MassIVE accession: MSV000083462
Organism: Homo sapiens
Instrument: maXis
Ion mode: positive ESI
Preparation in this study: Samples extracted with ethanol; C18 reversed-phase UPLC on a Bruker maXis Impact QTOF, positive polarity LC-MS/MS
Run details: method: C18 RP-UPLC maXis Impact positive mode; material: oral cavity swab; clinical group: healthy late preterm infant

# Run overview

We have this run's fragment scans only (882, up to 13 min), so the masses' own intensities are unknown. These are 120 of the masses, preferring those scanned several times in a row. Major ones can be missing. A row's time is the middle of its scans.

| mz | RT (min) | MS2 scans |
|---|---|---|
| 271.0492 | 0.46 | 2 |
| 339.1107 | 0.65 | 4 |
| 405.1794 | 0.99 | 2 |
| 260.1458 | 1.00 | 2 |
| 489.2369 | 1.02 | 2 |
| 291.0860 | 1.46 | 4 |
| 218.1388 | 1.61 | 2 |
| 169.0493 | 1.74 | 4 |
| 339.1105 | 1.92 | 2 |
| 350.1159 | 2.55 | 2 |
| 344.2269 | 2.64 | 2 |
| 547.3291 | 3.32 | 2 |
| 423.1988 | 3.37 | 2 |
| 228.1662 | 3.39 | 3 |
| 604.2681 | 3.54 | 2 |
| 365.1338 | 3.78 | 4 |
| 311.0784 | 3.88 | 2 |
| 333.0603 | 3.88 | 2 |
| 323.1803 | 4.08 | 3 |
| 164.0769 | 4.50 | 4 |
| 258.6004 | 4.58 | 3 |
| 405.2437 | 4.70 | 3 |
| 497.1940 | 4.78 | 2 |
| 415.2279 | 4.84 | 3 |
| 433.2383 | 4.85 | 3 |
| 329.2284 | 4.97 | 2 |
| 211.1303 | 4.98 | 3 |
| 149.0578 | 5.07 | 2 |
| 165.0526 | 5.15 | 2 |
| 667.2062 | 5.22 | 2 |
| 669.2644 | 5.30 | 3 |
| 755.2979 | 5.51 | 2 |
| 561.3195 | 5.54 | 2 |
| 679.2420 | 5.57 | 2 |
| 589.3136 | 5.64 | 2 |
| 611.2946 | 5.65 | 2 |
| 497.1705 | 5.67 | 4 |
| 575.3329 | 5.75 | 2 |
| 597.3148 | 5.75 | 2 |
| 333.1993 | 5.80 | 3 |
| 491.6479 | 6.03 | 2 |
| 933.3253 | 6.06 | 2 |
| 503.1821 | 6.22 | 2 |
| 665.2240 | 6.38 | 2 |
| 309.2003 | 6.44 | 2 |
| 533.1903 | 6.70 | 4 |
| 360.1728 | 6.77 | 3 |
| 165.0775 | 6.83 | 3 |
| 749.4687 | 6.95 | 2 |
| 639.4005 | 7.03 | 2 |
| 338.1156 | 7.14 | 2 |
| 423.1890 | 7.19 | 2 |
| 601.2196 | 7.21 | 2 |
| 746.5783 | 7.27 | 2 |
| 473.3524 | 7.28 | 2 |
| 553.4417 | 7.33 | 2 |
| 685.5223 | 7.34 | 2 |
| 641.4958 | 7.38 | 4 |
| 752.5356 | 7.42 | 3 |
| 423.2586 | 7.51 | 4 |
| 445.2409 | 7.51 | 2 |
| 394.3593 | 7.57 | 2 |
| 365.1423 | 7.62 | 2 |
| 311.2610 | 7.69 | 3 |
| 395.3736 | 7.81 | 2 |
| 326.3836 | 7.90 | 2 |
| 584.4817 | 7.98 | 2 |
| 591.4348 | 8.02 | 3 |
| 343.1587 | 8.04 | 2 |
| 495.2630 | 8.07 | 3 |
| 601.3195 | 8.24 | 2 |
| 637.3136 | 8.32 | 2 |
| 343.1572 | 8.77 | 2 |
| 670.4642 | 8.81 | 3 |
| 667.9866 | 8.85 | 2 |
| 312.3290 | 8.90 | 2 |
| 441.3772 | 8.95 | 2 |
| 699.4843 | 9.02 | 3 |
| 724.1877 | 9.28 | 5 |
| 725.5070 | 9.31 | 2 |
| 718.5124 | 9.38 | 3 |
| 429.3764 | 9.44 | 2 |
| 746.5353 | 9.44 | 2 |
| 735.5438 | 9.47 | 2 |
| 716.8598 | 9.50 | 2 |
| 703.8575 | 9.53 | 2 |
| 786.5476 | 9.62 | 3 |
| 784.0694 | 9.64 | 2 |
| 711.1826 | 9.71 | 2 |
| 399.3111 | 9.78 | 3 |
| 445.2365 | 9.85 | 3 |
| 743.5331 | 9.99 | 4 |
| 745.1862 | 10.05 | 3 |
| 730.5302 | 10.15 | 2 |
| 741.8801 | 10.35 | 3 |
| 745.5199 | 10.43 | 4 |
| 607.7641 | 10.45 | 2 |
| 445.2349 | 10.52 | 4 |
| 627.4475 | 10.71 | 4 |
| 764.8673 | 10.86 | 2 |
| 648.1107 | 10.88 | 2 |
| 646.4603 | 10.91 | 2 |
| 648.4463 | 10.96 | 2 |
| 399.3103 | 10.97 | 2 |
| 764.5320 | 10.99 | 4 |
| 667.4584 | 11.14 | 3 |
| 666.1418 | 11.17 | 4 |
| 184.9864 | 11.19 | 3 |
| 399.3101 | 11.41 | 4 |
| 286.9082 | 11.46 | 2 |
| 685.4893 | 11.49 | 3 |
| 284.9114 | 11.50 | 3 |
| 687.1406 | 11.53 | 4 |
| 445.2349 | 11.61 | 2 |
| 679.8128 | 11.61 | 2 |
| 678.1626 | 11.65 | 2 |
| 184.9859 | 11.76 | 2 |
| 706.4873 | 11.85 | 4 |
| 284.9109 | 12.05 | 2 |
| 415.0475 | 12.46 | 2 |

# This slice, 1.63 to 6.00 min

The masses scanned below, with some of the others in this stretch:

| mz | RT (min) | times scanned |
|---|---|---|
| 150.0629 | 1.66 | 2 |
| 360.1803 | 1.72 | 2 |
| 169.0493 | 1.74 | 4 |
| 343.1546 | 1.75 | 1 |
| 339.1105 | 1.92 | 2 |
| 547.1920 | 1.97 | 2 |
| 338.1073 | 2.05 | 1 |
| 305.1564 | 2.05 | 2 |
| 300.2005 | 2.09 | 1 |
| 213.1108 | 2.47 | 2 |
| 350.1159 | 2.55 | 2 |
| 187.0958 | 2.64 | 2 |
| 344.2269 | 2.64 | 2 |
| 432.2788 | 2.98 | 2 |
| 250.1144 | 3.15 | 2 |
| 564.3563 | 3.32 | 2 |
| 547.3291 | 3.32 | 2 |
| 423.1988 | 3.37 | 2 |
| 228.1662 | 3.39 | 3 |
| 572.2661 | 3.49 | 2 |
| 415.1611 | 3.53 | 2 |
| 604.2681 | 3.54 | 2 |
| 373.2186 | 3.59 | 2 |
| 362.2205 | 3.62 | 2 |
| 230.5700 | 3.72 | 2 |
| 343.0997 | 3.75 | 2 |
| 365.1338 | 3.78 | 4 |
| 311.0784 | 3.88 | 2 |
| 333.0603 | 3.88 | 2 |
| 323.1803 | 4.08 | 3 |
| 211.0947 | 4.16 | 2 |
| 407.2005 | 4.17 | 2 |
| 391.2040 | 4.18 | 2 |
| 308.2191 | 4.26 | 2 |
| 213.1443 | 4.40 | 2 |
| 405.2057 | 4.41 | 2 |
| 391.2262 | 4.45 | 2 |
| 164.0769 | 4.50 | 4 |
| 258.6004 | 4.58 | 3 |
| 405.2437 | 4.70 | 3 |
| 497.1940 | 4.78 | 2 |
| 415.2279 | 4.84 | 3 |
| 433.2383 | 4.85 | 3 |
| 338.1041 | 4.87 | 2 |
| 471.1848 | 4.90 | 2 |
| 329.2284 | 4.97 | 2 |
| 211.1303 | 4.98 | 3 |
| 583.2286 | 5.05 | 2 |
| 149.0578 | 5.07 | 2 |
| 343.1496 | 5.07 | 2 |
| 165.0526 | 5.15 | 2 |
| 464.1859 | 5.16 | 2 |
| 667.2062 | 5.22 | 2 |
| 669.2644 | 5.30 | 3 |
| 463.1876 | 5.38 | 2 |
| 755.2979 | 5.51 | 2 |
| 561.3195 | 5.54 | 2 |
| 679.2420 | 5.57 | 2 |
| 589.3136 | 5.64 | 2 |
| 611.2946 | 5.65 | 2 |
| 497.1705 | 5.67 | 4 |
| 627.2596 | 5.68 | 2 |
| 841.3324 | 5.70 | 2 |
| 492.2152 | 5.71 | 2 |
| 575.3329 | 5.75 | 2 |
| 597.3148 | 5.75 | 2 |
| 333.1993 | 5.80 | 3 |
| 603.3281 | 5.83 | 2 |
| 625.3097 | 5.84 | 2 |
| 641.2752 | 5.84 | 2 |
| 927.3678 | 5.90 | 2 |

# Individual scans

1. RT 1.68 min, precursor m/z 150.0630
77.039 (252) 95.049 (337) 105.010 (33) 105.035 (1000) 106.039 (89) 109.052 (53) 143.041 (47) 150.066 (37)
The ion is C9H9O2+. What was isolated is the M+1 isotope of that ion. Estimated probability 0.97.

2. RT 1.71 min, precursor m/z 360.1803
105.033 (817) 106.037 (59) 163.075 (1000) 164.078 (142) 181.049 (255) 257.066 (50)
Fragment formulas: 163.075 C10H11O2+, 105.033 C7H5O+. [M+NH4]+ of C20H22O5; best candidate, uncertain: Di(propylene glycol) dibenzoate, CC(COCC(C)OC(=O)c1ccccc1)OC(=O)c1ccccc1. Estimated probability 0.62. Likely class: Benzene and substituted derivatives.
Ranked candidates for C20H22O5 [M+NH4]+: Di(propylene glycol) dibenzoate, CC(COCC(C)OC(=O)c1ccccc1)OC(=O)c1ccccc1: 62%; 2-(2-benzoyloxypropoxy)propyl benzoate, CC(COC(=O)c1ccccc1)OCC(C)OC(=O)c1ccccc1: 14%; 2-(1-benzoyloxypropan-2-yloxy)propyl benzoate, CC(COC(=O)c1ccccc1)OC(C)COC(=O)c1ccccc1: 6%; 3-(3-benzoyloxypropoxy)propyl benzoate, O=C(OCCCOCCCOC(=O)c1ccccc1)c1ccccc1: 4%; not listed: 14%

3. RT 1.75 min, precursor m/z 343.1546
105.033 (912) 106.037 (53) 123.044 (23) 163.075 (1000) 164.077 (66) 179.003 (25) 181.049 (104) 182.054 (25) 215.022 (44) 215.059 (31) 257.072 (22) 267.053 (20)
Assigned ions: 181.049 C9H9O4+, 163.075 C10H11O2+, 105.033 C7H5O+. [M+H]+ of C20H22O5; best candidate, uncertain: Di(propylene glycol) dibenzoate, CC(COCC(C)OC(=O)c1ccccc1)OC(=O)c1ccccc1. Estimated probability 0.60. Likely class: Benzene and substituted derivatives.
Ranked candidates for C20H22O5 [M+H]+: Di(propylene glycol) dibenzoate, CC(COCC(C)OC(=O)c1ccccc1)OC(=O)c1ccccc1: 60%; 2-(2-benzoyloxypropoxy)propyl benzoate, CC(COC(=O)c1ccccc1)OCC(C)OC(=O)c1ccccc1: 11%; 3-(3-benzoyloxypropoxy)propyl benzoate, O=C(OCCCOCCCOC(=O)c1ccccc1)c1ccccc1: 10%; 2-(1-benzoyloxypropan-2-yloxy)propyl benzoate, CC(COC(=O)c1ccccc1)OC(C)COC(=O)c1ccccc1: 9%; not listed: 10%

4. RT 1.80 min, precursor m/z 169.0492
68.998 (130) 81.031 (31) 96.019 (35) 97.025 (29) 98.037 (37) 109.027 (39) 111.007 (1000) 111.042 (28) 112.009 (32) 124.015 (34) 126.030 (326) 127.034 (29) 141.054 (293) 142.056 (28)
Neutral losses: CO to 141.054. Assigned product ions: 141.054 C7H9O3+, 111.007 C5H3O3+, 68.998 C3HO2+. [M+H]+ of C8H8O4; best candidate, uncertain: 2,6-Dimethoxyquinone, COC1=CC(=O)C=C(OC)C1=O. Estimated probability 0.60. Likely class: Organooxygen compounds.
Ranked candidates for C8H8O4 [M+H]+: 2,6-Dimethoxyquinone, COC1=CC(=O)C=C(OC)C1=O: 60%; 2,5-Dimethoxy-1,4-benzoquinone, COC1=CC(=O)C(OC)=CC1=O: 14%; 4,5-dimethoxycyclohexa-3,5-diene-1,2-dione, COC1=CC(=O)C(=O)C=C1OC: 5%; 3,5-dimethoxycyclohexa-3,5-diene-1,2-dione, COC1=CC(=O)C(=O)C(OC)=C1: 4%; not listed: 17%

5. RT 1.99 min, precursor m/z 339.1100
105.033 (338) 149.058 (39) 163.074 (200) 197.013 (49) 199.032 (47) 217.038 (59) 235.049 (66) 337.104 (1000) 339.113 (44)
[M+Na]+ of C18H18O5; best candidate, uncertain: Diethylene glycol dibenzoate, O=C(OCCOCCOC(=O)c1ccccc1)c1ccccc1. What was isolated is the M+2 isotope of that ion. Estimated probability 0.68.

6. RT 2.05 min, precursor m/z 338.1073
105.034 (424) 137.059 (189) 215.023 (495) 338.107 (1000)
Ion formula probably C18H18NaO5+. What was isolated is the M+1 isotope of that ion. Estimated probability 0.75.

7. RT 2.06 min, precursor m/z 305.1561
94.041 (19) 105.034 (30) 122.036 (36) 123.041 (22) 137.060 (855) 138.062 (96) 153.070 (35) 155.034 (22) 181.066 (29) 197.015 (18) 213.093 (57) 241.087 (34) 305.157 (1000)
[M+Na]+ of C12H26O7, probably Hexaethylene glycol, OCCOCCOCCOCCOCCOCCO. Another ion of the same compound would help confirm this. Estimated probability 0.80.

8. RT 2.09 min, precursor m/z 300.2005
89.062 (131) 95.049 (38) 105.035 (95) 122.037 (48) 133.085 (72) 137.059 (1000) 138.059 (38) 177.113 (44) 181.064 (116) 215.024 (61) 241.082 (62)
Comes out with scan 7, and together they fit one molecule, C12H26O7, as [M+Na]+ there and [M+NH4]+ here. Assigned product ions: 137.059 C8H9O2+, 133.085 C6H13O3+, 105.035 C7H5O+. [M+NH4]+ of C12H26O7, probably Hexaethylene glycol, OCCOCCOCCOCCOCCOCCO. Estimated probability 0.85. Likely class: Organooxygen compounds.
Ranked candidates for C12H26O7 [M+NH4]+: Hexaethylene glycol, OCCOCCOCCOCCOCCOCCO: 85%; not listed: 15%

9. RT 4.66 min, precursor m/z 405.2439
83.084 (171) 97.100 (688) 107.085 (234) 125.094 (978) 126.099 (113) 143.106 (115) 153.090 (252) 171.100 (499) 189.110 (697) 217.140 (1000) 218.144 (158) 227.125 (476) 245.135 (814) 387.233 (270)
Neutral losses: H2O to 387.233. Peaks explained: 189.110 C9H17O4+, 97.100 C7H13+. The ion is C20H37O8+.

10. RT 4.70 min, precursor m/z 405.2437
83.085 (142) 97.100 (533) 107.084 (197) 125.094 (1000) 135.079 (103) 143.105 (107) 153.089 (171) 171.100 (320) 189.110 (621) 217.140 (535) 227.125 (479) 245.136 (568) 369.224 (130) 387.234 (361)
Neutral losses: H2O to 387.234, 2 H2O to 369.224. Ion formula probably C20H37O8+.

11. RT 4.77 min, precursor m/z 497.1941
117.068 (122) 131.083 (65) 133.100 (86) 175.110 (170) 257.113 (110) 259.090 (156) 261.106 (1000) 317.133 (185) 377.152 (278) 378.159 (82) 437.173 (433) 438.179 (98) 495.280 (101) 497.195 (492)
Neutral losses: C2H4O2 to 437.173, C6H12O6 to 317.133. Ion formula probably C22H34NaO11+. This scan alone may not settle the call. Some main peaks are unassigned, so the spectrum may be mixed.

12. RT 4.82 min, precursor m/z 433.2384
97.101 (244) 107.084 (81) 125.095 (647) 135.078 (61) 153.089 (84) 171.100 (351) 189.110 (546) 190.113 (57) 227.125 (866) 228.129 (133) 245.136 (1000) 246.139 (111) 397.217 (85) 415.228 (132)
Neutral losses: H2O to 415.228. Ion formula probably C21H37O9+.

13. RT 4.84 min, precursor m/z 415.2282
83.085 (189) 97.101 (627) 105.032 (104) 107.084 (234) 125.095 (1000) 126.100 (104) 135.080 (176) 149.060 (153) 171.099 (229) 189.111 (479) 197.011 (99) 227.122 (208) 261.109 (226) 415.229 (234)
Ion formula probably C21H35O8+. This scan alone may not settle the call. Estimated probability 0.89.

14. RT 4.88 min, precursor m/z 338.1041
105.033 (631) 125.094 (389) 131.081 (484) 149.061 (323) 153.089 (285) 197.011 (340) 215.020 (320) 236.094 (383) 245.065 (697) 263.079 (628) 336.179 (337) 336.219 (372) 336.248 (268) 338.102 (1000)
Ion formula probably C18H18NaO5+. What was isolated is the M+1 isotope of that ion.

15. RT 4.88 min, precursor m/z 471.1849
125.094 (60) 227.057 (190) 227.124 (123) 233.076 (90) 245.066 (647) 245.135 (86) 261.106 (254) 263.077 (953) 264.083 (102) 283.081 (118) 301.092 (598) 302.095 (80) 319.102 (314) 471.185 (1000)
Formula: undetermined. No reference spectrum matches.

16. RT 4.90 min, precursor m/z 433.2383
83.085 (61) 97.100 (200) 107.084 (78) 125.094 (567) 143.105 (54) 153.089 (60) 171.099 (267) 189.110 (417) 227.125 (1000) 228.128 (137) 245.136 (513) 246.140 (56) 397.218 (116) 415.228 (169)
Neutral losses: H2O to 415.228, 2 H2O to 397.218. Ion formula probably C21H37O9+.

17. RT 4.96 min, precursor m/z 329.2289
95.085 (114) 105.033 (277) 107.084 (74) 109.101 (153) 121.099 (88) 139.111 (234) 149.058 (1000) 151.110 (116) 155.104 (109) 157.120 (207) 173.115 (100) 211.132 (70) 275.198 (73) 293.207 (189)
Neutral losses: 2 H2O to 293.207. A weak lead: FA 18:2;O3, C18H32O5, [M+H]+. Estimated probability 0.58.

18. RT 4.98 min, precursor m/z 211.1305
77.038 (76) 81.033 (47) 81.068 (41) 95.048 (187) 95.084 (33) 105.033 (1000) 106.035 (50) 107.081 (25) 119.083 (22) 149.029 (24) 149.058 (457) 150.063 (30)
Ion formula probably C12H19O3+. This scan alone may not settle the call. Estimated probability 0.83.

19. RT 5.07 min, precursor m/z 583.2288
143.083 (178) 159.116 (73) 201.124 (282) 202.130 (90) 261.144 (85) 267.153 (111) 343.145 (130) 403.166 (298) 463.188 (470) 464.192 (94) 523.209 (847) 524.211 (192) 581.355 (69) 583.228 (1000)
Neutral losses: C2H4O2 to 523.209, C6H12O6 to 403.166. Assigned ions: 523.209 C24H36NaO11+, 463.188 C22H32NaO9+. Ion C26H40NaO13+, likely [M+Na]+ of C26H40O13; structure open. Estimated probability 0.72.

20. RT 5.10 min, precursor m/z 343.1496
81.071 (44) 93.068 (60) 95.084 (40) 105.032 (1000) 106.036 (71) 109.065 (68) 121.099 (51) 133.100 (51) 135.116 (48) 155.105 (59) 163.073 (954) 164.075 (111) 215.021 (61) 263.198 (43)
Ion formula probably C18H24NaO5+. May be an in-source fragment. Estimated probability 0.61.

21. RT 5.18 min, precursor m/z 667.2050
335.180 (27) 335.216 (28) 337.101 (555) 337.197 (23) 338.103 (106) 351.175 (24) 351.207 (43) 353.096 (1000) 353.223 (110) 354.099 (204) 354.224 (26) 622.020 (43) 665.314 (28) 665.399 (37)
Formula candidates: C27H39O19+, score 0.18; C34H35O14+, score 0.12. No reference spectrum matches.

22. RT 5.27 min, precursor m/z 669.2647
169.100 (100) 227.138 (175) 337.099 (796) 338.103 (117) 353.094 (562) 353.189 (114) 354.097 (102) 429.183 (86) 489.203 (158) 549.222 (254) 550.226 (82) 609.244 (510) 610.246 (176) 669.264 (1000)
Neutral losses: C2H4O2 to 609.244, C6H12O6 to 489.203. Formula: undetermined. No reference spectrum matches.

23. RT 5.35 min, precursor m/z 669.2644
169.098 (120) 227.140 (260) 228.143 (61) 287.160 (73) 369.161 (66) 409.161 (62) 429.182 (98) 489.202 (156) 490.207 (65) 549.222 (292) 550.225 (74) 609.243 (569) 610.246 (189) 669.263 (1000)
Neutral losses: C2H4O2 to 609.243, C6H12O6 to 489.202. Formula: undetermined. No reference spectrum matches.

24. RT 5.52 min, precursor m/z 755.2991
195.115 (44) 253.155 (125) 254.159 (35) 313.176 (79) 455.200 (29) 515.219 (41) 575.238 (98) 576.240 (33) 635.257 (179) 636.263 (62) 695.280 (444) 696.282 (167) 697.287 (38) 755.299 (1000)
Neutral losses: C2H4O2 to 695.280, C6H12O6 to 575.238. Formula: undetermined. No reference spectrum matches.

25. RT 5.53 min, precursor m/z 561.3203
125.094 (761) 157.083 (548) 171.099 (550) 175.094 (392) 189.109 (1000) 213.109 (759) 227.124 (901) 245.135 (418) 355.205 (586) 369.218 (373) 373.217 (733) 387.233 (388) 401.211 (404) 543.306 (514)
Neutral losses: H2O to 543.306. Formula: undetermined. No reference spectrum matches.

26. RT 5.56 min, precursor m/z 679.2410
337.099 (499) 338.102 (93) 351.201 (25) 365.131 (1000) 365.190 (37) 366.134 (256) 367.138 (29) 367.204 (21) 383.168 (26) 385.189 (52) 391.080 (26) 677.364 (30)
Formula candidates: C36H39O13+, score 0.27. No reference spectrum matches.

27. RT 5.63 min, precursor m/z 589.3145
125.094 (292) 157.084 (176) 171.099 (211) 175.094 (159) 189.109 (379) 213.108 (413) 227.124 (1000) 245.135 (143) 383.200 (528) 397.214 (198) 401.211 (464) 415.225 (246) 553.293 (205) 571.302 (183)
Neutral losses: H2O to 571.302, 2 H2O to 553.293. Formula: undetermined. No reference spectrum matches.

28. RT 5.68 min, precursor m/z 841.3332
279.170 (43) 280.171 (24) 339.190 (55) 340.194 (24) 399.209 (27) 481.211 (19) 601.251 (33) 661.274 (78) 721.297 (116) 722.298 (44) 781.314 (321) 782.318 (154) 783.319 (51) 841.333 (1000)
Neutral losses: C2H4O2 to 781.314, C6H12O6 to 661.274. Formula: undetermined. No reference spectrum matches.

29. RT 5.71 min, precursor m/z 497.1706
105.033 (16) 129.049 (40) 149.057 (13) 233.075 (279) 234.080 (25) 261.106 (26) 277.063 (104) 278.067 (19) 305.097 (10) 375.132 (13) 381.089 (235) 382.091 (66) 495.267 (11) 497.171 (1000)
Ion formula probably C23H29O12+. The call may need more than this one scan.

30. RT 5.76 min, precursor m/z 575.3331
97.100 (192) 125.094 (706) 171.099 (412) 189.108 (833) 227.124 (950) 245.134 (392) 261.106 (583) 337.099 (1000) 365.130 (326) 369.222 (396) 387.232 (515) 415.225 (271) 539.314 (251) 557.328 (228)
Neutral losses: 2 H2O to 539.314. By mass alone: 97.100 C7H13+. Formula: undetermined. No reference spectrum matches.

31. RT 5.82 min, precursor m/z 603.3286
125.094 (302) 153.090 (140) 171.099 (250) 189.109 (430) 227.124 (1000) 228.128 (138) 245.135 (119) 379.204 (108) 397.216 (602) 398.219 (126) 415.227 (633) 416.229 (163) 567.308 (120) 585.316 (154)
Neutral losses: H2O to 585.316, 2 H2O to 567.308. Ion formula probably C30H49O12+. What was isolated is the M+2 isotope of that ion.

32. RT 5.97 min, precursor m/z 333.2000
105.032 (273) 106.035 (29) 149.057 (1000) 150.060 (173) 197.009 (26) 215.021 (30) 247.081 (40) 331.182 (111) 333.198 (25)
Ion formula probably C18H30NaO4+. Another ion of the same compound would help confirm this. Estimated probability 0.88.

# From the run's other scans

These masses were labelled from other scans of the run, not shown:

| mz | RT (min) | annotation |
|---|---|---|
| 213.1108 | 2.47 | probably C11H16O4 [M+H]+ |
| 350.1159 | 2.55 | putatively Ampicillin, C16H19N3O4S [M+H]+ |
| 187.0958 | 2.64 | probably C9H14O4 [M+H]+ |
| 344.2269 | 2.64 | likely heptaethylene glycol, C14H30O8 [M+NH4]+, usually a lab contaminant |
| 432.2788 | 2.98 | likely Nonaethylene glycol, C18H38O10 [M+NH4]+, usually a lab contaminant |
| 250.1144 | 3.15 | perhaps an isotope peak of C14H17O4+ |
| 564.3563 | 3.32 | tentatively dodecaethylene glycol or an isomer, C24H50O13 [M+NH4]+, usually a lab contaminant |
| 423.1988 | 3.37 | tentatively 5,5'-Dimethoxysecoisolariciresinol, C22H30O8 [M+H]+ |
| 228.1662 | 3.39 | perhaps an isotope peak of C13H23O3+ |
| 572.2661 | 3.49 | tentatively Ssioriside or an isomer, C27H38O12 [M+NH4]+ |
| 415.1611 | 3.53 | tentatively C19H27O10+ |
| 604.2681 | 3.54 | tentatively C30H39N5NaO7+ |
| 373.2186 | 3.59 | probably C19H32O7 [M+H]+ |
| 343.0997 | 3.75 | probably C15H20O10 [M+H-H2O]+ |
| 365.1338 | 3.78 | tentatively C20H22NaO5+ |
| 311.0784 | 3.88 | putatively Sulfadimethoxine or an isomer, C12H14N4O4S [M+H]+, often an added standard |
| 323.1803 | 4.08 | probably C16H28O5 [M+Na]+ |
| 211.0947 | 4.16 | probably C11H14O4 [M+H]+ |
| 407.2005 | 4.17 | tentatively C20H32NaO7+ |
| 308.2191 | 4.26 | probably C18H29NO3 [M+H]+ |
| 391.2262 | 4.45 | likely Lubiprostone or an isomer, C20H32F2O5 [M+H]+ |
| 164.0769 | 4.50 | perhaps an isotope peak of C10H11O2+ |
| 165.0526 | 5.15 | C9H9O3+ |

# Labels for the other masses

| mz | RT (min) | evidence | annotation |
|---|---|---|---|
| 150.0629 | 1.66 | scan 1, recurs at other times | perhaps an isotope peak of C9H9O2+ (perhaps background, or a peak's tail) |
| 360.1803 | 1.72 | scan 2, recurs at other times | tentatively Di(propylene glycol) dibenzoate, C20H22O5 [M+NH4]+, usually a lab contaminant (perhaps background, or a peak's tail) |
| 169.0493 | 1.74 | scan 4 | tentatively 2,6-Dimethoxyquinone, C8H8O4 [M+H]+ |
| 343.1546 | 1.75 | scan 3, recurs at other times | tentatively Di(propylene glycol) dibenzoate, C20H22O5 [M+H]+, usually a lab contaminant (perhaps background, or a peak's tail) |
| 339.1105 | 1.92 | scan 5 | perhaps an isotope peak of C18H18NaO5+ |
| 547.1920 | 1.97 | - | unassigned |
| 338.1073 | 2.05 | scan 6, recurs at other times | perhaps an isotope peak of C18H18NaO5+ (perhaps background, or a peak's tail) |
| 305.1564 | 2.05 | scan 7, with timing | probably [M+Na]+ of the molecule that gives 300.2005 (likely Hexaethylene glycol), usually a lab contaminant |
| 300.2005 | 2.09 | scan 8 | likely Hexaethylene glycol, C12H26O7 [M+NH4]+, usually a lab contaminant |
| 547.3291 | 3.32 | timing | probably [M+H]+ of the molecule that gives 564.3563 (tentatively dodecaethylene glycol or an isomer), usually a lab contaminant |
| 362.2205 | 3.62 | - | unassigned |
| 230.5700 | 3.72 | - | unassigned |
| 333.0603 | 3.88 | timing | probably [M+Na]+ of the molecule that gives 311.0784 (putatively Sulfadimethoxine or an isomer), often an added standard |
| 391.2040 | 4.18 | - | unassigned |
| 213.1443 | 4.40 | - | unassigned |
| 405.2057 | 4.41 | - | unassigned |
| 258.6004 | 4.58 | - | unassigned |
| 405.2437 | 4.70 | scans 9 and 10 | probably C20H37O8+ |
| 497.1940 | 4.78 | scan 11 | tentatively C22H34NaO11+ (the spectrum may be mixed) |
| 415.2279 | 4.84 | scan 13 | tentatively C21H35O8+ |
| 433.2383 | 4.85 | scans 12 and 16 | tentatively C21H37O9+ |
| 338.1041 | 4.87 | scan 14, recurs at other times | perhaps an isotope peak of C18H18NaO5+ (perhaps background, or a peak's tail) |
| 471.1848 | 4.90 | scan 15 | unassigned |
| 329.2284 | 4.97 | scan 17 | tentatively FA 18:2;O3, C18H32O5 [M+H]+ |
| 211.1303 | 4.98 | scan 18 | tentatively C12H19O3+ |
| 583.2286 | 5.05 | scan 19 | probably C26H40O13 [M+Na]+ |
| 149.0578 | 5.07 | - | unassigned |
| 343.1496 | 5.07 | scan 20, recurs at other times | tentatively C18H24NaO5+ (perhaps background, or a peak's tail) |
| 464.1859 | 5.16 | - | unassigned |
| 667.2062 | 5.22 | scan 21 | unassigned |
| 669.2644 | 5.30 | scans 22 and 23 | unassigned |
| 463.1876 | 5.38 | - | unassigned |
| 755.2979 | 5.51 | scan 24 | unassigned |
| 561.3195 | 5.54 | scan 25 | unassigned |
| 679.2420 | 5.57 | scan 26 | unassigned |
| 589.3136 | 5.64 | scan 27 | unassigned |
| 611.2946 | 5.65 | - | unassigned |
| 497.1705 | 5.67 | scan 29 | tentatively C23H29O12+ |
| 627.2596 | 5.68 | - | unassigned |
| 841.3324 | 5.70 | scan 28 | unassigned |
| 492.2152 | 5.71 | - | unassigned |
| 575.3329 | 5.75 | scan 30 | unassigned |
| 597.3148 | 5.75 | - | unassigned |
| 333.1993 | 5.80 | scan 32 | tentatively C18H30NaO4+ |
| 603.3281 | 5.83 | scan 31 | perhaps an isotope peak of C30H49O12+ |
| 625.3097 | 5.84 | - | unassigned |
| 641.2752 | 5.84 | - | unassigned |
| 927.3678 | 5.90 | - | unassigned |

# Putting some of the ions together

- At 2.09 min, 2 masses probably come from one molecule, likely Hexaethylene glycol (C12H26O7), usually a lab contaminant: 300.2005 [M+NH4]+ and 305.1564 [M+Na]+.
- At 3.32 min, 2 masses probably come from one molecule, tentatively dodecaethylene glycol or an isomer (C24H50O13), usually a lab contaminant: 564.3563 [M+NH4]+ and 547.3291 [M+H]+.
- At 3.88 min, 2 masses probably come from one molecule, putatively Sulfadimethoxine or an isomer (C12H14N4O4S), often an added standard: 311.0784 [M+H]+ and 333.0603 [M+Na]+.